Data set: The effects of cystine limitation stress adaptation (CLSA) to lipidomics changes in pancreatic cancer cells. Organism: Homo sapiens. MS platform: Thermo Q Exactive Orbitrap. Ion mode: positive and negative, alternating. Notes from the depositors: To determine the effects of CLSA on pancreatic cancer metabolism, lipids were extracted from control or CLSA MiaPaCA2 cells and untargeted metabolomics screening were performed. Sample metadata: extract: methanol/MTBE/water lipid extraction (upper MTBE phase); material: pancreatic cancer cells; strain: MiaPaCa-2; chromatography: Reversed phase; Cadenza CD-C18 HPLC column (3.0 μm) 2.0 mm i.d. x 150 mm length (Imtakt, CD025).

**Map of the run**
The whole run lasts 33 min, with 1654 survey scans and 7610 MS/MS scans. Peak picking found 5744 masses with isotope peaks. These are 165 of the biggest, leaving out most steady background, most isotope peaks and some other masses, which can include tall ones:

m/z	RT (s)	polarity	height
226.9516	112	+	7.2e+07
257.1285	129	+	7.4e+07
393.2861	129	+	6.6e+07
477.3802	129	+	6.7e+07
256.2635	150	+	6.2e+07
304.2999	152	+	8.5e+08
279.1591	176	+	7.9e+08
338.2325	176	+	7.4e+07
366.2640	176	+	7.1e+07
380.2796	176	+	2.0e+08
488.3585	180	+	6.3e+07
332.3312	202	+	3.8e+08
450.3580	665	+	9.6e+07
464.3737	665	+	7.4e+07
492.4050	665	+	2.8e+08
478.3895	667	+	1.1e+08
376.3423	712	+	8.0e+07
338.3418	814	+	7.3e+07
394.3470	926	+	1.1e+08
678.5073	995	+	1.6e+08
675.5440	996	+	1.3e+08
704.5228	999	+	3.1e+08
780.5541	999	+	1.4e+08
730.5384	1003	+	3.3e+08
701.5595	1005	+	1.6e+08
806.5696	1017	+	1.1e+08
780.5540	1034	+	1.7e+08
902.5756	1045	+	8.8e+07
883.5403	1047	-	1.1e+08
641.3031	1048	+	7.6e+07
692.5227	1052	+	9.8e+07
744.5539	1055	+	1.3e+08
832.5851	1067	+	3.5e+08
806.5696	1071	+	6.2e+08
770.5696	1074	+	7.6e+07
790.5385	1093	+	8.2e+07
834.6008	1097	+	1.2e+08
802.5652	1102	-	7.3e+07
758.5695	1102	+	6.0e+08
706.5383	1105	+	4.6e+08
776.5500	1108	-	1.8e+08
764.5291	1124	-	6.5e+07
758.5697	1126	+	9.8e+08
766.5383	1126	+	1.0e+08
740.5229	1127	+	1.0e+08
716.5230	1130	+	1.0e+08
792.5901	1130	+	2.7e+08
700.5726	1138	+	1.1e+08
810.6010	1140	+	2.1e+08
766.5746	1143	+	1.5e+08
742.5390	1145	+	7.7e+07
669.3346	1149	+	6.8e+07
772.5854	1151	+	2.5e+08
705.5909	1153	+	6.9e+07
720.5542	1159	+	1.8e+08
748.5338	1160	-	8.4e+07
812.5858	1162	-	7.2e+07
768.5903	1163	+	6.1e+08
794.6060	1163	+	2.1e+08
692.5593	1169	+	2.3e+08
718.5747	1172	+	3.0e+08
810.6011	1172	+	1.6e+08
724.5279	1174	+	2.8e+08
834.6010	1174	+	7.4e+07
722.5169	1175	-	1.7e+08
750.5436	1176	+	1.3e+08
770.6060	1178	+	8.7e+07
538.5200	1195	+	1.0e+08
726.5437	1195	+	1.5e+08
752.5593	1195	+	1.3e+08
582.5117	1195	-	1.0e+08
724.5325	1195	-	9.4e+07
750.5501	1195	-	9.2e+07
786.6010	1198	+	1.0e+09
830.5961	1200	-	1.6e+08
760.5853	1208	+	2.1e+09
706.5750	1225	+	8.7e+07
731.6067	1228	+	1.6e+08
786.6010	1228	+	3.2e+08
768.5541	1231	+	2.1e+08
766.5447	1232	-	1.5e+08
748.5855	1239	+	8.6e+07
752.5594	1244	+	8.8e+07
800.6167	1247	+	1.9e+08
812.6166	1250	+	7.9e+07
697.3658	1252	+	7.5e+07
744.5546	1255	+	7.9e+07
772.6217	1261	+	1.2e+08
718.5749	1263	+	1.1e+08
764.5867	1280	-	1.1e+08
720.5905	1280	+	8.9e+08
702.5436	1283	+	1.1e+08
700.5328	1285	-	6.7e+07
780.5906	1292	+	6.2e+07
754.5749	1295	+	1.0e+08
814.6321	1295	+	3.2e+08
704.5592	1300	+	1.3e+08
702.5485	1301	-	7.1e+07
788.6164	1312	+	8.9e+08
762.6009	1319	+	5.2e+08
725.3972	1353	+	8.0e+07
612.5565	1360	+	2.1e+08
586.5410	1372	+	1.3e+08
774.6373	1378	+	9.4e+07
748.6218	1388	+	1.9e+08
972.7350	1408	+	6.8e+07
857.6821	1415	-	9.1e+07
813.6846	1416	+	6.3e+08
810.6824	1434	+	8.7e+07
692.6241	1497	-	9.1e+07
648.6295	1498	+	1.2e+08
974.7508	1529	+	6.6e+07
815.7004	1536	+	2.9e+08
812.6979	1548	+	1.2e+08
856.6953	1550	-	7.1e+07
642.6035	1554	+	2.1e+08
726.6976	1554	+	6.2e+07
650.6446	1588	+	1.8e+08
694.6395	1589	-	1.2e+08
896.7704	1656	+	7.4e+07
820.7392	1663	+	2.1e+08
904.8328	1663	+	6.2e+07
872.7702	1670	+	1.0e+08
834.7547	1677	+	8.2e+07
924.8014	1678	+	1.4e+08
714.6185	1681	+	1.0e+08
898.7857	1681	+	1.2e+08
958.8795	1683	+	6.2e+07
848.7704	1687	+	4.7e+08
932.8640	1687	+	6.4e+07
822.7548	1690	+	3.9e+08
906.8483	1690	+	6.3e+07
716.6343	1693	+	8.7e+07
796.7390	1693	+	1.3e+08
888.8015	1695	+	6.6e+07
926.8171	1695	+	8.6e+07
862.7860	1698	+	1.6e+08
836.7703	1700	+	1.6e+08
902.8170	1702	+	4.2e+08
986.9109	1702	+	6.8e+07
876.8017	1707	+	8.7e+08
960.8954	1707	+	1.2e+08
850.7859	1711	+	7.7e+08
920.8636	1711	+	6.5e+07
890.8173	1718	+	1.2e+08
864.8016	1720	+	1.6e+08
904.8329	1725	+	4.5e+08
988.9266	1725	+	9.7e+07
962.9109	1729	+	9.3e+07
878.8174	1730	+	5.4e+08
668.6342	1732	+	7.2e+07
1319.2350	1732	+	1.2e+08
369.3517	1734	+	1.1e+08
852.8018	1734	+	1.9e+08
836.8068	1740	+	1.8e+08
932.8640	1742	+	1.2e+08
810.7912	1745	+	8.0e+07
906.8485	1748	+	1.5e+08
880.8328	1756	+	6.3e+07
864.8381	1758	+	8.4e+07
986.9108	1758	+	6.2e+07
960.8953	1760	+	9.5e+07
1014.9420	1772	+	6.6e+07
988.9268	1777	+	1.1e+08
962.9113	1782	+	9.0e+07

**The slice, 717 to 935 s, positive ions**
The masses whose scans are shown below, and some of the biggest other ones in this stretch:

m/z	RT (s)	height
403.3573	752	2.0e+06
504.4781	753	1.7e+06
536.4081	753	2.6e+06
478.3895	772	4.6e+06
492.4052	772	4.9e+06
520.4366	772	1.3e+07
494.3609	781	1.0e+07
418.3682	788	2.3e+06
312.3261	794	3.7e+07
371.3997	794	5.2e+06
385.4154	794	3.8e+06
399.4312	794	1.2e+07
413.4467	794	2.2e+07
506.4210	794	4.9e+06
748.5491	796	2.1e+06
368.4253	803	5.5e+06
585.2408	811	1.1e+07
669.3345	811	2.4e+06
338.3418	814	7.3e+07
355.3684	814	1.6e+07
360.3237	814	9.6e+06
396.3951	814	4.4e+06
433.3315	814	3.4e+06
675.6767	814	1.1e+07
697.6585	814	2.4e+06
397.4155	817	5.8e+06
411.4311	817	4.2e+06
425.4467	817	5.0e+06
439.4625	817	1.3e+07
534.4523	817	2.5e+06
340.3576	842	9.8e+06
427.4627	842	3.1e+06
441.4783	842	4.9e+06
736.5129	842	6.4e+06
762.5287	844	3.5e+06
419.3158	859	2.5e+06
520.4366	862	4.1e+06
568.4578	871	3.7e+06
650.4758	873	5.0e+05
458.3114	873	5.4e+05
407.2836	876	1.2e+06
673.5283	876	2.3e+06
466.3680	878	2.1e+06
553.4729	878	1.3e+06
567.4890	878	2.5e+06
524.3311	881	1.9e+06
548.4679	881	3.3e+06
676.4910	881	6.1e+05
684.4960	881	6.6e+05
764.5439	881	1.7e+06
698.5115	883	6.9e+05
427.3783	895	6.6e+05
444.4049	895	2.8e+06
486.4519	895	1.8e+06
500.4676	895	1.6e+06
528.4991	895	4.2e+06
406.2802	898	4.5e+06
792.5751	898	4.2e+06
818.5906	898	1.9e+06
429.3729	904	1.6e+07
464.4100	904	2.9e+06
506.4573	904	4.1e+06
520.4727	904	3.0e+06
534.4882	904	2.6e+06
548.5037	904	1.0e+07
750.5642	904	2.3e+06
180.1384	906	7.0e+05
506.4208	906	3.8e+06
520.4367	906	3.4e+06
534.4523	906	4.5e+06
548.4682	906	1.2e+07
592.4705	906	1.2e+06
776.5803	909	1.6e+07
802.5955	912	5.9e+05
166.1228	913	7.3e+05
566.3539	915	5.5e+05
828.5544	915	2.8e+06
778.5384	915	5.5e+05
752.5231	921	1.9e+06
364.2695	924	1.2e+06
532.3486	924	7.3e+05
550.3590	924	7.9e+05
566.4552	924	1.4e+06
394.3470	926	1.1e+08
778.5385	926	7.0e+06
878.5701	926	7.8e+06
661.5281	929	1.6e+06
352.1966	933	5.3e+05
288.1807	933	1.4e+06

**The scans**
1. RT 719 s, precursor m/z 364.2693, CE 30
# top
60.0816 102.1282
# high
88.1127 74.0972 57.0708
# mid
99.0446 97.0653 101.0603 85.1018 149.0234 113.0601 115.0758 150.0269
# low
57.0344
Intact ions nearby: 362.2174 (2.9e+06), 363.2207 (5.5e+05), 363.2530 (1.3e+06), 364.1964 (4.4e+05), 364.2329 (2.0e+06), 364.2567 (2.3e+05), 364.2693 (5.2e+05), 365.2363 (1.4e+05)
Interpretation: Best ion formula, uncertain: C18H38NO6+. The spectrum may be mixed.

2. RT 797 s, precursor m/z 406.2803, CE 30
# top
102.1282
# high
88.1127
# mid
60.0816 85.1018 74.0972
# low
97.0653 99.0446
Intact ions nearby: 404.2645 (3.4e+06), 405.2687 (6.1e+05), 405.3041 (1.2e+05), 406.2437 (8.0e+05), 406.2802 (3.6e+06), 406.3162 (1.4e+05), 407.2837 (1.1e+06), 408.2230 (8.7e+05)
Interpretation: Best ion formula, uncertain: C20H40NO7+. Another ion of the same compound would help confirm this.

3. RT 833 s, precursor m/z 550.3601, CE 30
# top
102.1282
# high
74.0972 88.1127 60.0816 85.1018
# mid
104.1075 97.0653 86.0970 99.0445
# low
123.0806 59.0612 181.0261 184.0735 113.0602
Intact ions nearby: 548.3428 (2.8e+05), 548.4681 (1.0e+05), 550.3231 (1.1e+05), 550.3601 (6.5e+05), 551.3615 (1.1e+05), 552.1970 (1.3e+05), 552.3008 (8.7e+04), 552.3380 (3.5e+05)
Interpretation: Ranked ion formulas (unconfirmed): C27H52NO10+, score 0.55. Assuming C27H52NO10+: peaks explained: 99.0445 C5H7O2+, 97.0653 C6H9O+, 85.1018 C6H13+.

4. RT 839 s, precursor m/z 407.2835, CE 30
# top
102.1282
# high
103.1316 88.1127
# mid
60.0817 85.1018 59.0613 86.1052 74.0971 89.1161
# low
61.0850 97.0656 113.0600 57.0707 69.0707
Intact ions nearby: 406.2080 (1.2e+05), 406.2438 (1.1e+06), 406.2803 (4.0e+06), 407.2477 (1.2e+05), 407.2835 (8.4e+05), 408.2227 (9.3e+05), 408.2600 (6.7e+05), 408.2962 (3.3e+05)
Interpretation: Small ions: 102.1282 C6H16N+, 88.1127 C5H14N+, 85.1018 C6H13+, 74.0971 C4H12N+.

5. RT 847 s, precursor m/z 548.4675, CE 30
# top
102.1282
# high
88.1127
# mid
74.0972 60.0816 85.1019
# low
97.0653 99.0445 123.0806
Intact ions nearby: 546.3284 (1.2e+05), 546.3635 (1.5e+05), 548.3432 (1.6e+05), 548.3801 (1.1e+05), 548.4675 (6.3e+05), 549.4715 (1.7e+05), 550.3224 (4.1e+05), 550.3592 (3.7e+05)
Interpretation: The ion is best explained as C34H62NO4+.

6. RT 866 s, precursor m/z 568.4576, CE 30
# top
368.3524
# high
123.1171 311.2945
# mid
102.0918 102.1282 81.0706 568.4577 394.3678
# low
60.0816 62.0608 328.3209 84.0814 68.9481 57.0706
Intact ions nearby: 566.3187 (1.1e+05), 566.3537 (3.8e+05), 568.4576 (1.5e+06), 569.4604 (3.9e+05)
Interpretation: Fragments: 368.3524 C23H46NO2+, 123.1171 C9H15+. The ion is C33H62NO6+. Likely class: Fatty Acyls.

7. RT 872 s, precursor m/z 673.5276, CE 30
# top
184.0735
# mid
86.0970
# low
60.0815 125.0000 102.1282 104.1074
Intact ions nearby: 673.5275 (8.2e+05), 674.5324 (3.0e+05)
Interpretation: Assigned ions: 184.0735 C5H15NO4P+, 86.0970 C5H12N+. Level 3: SM 32:2;O2 | C37H73N2O6P | [M+H]+.

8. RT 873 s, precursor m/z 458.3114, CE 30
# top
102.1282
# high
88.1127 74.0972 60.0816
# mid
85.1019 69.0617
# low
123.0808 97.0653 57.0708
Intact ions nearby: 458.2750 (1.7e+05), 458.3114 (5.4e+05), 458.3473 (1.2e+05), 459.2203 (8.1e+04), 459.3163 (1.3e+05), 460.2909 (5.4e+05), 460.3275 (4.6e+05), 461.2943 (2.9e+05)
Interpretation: Ranked ion formulas (unconfirmed): C24H44NO7+, score 0.87. Assuming C24H44NO7+: fragments: 102.1282 C6H16N+, 88.1127 C5H14N+, 74.0972 C4H12N+.

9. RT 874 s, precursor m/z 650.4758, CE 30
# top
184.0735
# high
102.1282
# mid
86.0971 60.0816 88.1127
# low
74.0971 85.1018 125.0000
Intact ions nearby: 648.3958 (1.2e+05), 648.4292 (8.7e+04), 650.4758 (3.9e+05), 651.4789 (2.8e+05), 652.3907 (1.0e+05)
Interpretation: Assigned product ions: 184.0735 C5H15NO4P+, 102.1282 C6H16N+, 86.0971 C5H12N+. PC 26:0, C34H68NO8P, [M+H]+; phosphatidylcholine by its class-specific fragments. Sum composition; the individual chains are not resolved.

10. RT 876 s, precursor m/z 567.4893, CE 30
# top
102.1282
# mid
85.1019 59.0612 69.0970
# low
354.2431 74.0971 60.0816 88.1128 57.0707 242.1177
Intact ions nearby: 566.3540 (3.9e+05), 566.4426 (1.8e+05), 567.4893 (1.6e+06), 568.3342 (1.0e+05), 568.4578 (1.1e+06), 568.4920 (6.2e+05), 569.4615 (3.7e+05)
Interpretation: Peaks explained: 102.1282 C6H16N+, 85.1019 C6H13+, 59.0612 C2H7N2+. Ion C37H63N2O2+; neutral C37H62N2O2, RDBE 8; structure open.

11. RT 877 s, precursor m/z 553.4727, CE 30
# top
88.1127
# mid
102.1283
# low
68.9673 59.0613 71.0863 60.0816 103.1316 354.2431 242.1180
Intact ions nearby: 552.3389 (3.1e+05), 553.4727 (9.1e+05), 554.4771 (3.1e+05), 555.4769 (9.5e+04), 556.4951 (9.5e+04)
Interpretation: Peaks explained: 102.1283 C6H16N+, 88.1127 C5H14N+. Ion C36H61N2O2+; neutral C36H60N2O2, RDBE 8; structure open.

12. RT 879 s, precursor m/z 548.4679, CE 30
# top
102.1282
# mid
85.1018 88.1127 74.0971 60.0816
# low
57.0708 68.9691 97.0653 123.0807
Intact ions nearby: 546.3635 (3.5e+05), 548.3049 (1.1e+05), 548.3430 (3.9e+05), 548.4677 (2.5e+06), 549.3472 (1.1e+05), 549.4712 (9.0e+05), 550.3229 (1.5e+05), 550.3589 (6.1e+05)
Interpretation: The ion is best explained as C34H62NO4+.

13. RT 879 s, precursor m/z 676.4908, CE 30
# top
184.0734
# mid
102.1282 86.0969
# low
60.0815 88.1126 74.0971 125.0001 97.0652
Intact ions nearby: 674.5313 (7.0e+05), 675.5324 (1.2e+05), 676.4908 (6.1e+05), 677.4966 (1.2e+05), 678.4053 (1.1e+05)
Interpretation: Assigned product ions: 184.0734 C5H15NO4P+, 102.1282 C6H16N+. Lipid: PC 28:1 (C36H70NO8P, [M+H]+). Sum composition; the individual chains are not resolved.

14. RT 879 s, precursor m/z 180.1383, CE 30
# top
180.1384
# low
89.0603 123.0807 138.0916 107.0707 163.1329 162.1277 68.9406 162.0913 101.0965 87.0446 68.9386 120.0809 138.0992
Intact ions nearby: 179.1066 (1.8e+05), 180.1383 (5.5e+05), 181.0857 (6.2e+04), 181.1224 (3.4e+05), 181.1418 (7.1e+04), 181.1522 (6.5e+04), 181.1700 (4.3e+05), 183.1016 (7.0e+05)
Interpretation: Neutral losses: H2O to 162.1277, C3H6 to 138.0916. Assigned ions: 138.0916 C8H12NO+, 123.0807 C8H11O+. Best ion formula, uncertain: C11H18NO+.

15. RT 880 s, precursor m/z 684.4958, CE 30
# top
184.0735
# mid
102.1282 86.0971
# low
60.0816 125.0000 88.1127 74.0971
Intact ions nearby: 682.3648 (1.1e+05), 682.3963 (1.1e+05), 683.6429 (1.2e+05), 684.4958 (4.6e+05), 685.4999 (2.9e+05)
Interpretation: ether phosphatidylcholine; PC O-30:4; C38H70NO7P; [M+H]+. Only the total of carbons and double bonds is known.

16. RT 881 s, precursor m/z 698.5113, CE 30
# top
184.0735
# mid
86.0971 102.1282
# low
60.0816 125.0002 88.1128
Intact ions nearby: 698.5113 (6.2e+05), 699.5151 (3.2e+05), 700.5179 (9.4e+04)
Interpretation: Assigned ions: 184.0735 C5H15NO4P+, 86.0971 C5H12N+. Best ion formula, uncertain: C39H73NO7P+. Likely class: Glycerophospholipids.

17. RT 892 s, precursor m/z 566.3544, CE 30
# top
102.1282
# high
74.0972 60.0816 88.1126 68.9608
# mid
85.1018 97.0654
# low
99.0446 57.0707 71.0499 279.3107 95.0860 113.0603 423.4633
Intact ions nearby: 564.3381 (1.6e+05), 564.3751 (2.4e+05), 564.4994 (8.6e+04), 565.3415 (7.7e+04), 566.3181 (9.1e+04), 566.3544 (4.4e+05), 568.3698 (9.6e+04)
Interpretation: Ranked ion formulas (unconfirmed): C27H52NO11+, score 0.60. Assuming C27H52NO11+: peaks explained: 97.0654 C6H9O+, 85.1018 C6H13+.

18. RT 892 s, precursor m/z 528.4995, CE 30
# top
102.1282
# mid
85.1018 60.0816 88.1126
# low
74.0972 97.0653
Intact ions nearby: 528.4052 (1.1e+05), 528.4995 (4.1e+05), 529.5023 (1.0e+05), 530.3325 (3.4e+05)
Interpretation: Best ion formula, uncertain: C32H66NO4+. Likely class: Fatty Acyls.

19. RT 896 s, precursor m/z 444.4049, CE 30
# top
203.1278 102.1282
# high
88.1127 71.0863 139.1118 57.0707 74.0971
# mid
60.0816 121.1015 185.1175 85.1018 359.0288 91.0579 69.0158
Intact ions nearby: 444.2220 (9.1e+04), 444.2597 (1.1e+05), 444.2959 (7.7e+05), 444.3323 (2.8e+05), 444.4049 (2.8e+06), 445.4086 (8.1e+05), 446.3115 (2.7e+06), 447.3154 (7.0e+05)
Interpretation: Assigned ions: 203.1278 C10H19O4+, 185.1175 C10H17O3+, 139.1118 C9H15O+, 121.1015 C9H13+, 71.0863 C5H11+, 57.0707 C4H9+. The ion is C26H54NO4+. Likely class: Fatty Acyls.

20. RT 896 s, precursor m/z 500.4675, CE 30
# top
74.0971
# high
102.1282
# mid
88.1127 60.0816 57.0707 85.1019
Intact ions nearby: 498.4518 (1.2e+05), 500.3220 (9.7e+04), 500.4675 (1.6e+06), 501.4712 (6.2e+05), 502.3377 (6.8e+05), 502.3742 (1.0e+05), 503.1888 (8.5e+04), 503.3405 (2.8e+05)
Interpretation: Fragments: 102.1282 C6H16N+, 74.0971 C4H12N+. Precursor ion composition C30H62NO4+; no structure assigned.

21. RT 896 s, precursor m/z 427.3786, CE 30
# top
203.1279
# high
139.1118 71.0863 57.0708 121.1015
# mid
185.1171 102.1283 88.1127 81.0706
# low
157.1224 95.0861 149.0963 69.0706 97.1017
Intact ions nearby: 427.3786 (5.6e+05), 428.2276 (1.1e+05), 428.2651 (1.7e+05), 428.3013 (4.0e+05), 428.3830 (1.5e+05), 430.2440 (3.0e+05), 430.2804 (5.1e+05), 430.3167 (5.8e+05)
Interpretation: Peaks explained: 203.1279 C10H19O4+, 139.1118 C9H15O+. Likely formula C26H50O4 ([M+H]+, ion C26H51O4+). Likely class: Fatty Acyls.
Candidates for C26H50O4 [M+H]+, with the chance of each: bis (2ethylhexyl) sebacate, CCCCC(CC)COC(=O)CCCCCCCCC(=O)OCC(CC)CCCC 0.11 | Dioctyl sebacate, CCCCCCCCOC(=O)CCCCCCCCC(=O)OCCCCCCCC 0.08 | other 0.81

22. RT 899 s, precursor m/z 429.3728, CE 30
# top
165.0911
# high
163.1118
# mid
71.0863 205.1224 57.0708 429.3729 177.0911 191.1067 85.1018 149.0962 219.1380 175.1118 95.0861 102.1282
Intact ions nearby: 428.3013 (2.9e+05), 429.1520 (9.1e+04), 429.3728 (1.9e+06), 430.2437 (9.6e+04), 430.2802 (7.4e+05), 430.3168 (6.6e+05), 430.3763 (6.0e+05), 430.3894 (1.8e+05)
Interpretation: Fragment formulas: 205.1224 C13H17O2+, 165.0911 C10H13O2+, 163.1118 C11H15O+, 71.0863 C5H11+. The ion is C29H49O2+. Likely class: Prenol lipids.

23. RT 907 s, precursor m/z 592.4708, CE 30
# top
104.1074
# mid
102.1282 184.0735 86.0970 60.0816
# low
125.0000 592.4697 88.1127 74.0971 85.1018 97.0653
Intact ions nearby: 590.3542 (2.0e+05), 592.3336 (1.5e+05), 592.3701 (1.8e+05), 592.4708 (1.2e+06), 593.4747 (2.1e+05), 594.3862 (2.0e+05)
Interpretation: Fragments: 104.1074 C5H14NO+, 102.1282 C6H16N+. [M+H]+ of LPC O-24:1, C32H66NO6P.

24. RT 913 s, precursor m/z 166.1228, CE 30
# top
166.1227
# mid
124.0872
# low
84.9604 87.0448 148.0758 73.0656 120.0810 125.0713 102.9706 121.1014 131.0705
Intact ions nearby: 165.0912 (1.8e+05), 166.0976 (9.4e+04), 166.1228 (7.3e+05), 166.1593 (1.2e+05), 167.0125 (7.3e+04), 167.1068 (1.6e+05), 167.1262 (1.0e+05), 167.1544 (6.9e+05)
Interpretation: Neutral losses: C2H6O to 120.0810. Best ion formula, uncertain: C10H16NO+. The call may need more than this one scan.

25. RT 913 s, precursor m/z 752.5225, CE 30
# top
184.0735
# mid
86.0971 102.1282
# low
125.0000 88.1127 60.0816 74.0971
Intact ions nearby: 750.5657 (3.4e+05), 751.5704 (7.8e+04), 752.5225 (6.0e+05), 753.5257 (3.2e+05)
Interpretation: Assigned product ions: 184.0735 C5H15NO4P+, 86.0971 C5H12N+. PC 34:5, C42H74NO8P, [M+H]+; phosphatidylcholine by its class-specific fragments. Sum composition; the individual chains are not resolved.

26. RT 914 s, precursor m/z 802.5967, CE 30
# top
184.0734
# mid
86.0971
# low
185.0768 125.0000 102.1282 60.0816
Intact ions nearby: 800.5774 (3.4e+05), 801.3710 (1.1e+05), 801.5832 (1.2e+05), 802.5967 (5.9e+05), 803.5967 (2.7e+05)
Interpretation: Assigned ions: 184.0734 C5H15NO4P+, 86.0971 C5H12N+. [M+H]+ of PC 36:2;O, C44H84NO9P.

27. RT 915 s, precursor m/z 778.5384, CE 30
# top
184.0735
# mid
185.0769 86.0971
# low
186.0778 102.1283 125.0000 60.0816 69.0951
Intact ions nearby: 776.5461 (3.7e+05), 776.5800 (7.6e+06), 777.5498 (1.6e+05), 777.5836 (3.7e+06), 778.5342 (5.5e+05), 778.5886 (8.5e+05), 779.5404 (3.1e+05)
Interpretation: Peaks explained: 184.0735 C5H15NO4P+, 86.0971 C5H12N+. Likely formula C44H76NO8P ([M+H]+, ion C44H77NO8P+). Likely class: Glycerophospholipids.

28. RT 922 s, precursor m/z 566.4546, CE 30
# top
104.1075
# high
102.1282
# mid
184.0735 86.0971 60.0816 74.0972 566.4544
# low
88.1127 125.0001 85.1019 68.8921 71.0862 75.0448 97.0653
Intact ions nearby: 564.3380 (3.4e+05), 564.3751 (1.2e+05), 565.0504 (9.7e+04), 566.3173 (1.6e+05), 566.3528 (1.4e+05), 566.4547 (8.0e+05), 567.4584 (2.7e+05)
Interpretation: Fragment formulas: 184.0735 C5H15NO4P+, 104.1075 C5H14NO+, 102.1282 C6H16N+, 86.0971 C5H12N+. The ion is C30H65NO6P+. Likely class: Glycerophospholipids.

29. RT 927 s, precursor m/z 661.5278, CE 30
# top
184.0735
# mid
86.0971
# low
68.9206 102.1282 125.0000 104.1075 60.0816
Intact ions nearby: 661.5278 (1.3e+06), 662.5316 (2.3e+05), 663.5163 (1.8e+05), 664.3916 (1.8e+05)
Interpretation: Assigned product ions: 184.0735 C5H15NO4P+, 86.0971 C5H12N+. sphingomyelin; SM 31:1;O2; C36H73N2O6P; [M+H]+.

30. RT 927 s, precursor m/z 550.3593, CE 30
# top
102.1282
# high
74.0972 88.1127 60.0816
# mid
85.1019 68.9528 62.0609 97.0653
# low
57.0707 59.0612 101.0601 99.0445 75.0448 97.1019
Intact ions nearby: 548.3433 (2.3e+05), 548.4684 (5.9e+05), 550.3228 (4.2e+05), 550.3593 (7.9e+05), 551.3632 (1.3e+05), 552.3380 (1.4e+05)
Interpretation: Ranked ion formulas (unconfirmed): C27H52NO10+, score 0.72. Assuming C27H52NO10+: fragments: 97.0653 C6H9O+, 85.1019 C6H13+.

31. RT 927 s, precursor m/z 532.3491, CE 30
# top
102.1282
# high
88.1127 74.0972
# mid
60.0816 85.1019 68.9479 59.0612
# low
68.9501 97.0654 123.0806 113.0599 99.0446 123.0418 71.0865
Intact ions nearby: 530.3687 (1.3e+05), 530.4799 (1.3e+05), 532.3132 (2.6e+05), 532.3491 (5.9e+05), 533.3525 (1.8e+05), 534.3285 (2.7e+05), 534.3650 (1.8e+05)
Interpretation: Small ions: 102.1282 C6H16N+, 88.1127 C5H14N+, 85.1019 C6H13+, 74.0972 C4H12N+. Ranked ion formulas (unconfirmed): C27H50NO9+, score 0.81.

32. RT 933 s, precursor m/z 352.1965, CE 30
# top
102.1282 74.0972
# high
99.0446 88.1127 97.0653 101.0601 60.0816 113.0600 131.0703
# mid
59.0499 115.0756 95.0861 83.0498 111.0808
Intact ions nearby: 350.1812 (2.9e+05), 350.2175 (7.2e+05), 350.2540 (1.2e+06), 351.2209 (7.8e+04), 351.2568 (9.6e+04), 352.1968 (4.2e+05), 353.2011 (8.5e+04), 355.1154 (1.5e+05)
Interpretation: Peaks explained: 113.0600 C6H9O2+, 101.0601 C5H9O2+, 99.0446 C5H7O2+, 97.0653 C6H9O+. Best ion formula, uncertain: C15H30NO8+.

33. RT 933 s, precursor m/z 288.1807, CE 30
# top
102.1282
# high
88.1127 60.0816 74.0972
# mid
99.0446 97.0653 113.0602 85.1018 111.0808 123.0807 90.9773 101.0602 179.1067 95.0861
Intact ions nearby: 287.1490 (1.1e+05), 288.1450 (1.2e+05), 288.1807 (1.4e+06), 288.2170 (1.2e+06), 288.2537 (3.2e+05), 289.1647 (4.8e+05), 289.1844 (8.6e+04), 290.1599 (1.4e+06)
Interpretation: Best ion formula, uncertain: C14H26NO5+. The spectrum may be mixed.

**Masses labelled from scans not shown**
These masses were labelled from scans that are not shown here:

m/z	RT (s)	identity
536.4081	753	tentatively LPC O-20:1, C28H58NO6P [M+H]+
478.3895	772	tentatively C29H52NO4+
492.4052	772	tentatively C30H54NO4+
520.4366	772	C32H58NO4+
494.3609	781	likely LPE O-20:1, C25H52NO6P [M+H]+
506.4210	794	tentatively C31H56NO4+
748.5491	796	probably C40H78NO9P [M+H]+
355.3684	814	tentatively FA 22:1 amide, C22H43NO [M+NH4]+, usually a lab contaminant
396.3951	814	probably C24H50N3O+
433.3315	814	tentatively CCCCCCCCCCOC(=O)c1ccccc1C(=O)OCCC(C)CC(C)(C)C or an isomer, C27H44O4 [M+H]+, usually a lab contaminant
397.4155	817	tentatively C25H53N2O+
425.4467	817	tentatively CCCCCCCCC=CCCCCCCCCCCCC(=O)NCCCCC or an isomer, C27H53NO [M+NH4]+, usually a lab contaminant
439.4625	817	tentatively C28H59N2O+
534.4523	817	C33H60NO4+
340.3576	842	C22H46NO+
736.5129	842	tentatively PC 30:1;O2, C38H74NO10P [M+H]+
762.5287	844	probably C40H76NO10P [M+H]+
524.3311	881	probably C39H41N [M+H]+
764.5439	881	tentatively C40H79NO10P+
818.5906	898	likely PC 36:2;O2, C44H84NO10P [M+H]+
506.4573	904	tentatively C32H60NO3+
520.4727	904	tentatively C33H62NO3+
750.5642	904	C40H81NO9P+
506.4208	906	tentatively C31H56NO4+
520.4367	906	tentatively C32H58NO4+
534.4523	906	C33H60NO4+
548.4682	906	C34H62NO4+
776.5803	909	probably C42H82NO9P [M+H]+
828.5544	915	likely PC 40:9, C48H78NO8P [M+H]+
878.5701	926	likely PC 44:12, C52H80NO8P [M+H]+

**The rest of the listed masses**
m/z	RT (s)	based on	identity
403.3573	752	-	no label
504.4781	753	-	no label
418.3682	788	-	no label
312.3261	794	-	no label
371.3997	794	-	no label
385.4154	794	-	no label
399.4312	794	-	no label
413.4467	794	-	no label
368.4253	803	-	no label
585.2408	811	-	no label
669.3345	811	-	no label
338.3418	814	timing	probably [M+H]+ of the molecule that gives 355.3684 (tentatively FA 22:1 amide), usually a lab contaminant
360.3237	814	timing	probably [M+Na]+ of the molecule that gives 355.3684 (tentatively FA 22:1 amide), usually a lab contaminant
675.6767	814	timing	probably [2M+H]+ of the molecule that gives 355.3684 (tentatively FA 22:1 amide), usually a lab contaminant
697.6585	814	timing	probably [2M+Na]+ of the molecule that gives 355.3684 (tentatively FA 22:1 amide), usually a lab contaminant
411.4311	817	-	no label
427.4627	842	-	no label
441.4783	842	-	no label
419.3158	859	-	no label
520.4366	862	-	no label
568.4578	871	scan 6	C33H62NO6+
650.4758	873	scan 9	PC 26:0, C34H68NO8P [M+H]+
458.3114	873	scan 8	no label
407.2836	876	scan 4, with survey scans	probably an isotope peak of 406.2802
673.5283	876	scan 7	SM 32:2;O2, C37H73N2O6P [M+H]+
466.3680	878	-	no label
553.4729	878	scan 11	C36H61N2O2+
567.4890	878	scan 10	C37H63N2O2+
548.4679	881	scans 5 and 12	C34H62NO4+
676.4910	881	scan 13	PC 28:1, C36H70NO8P [M+H]+
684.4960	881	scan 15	PC O-30:4, C38H70NO7P [M+H]+
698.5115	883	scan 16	tentatively C39H73NO7P+
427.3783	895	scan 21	probably C26H50O4 [M+H]+
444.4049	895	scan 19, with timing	probably [M+NH4]+ of the molecule that gives 427.3783 (C26H50O4)
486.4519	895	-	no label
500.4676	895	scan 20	C30H62NO4+
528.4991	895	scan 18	tentatively C32H66NO4+
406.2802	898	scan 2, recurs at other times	tentatively C20H40NO7+ (perhaps background, or a peak's tail)
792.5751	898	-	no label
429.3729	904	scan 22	C29H49O2+
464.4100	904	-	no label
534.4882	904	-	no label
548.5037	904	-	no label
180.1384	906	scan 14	tentatively C11H18NO+
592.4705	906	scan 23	LPC O-24:1, C32H66NO6P [M+H]+
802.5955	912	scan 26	PC 36:2;O, C44H84NO9P [M+H]+
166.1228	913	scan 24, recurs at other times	tentatively C10H16NO+ (perhaps background, or a peak's tail)
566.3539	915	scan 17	no label
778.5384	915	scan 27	probably C44H76NO8P [M+H]+
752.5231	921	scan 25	PC 34:5, C42H74NO8P [M+H]+
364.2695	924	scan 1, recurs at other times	tentatively C18H38NO6+ (the spectrum may be mixed) (perhaps background, or a peak's tail)
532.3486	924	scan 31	no label
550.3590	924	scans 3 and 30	no label
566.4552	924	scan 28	C30H65NO6P+
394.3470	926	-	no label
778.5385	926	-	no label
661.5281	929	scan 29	SM 31:1;O2, C36H73N2O6P [M+H]+
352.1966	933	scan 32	tentatively C15H30NO8+
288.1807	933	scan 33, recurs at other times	tentatively C14H26NO5+ (the spectrum may be mixed) (perhaps background, or a peak's tail)

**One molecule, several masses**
- At 814 s, 5 masses probably come from one molecule, tentatively FA 22:1 amide (C22H43NO), usually a lab contaminant: 355.3684 [M+NH4]+, 338.3418 [M+H]+, 360.3237 [M+Na]+, 675.6767 [2M+H]+ and 697.6585 [2M+Na]+.
- At 895 s, 2 masses probably come from one molecule, C26H50O4: 427.3783 [M+H]+ and 444.4049 [M+NH4]+.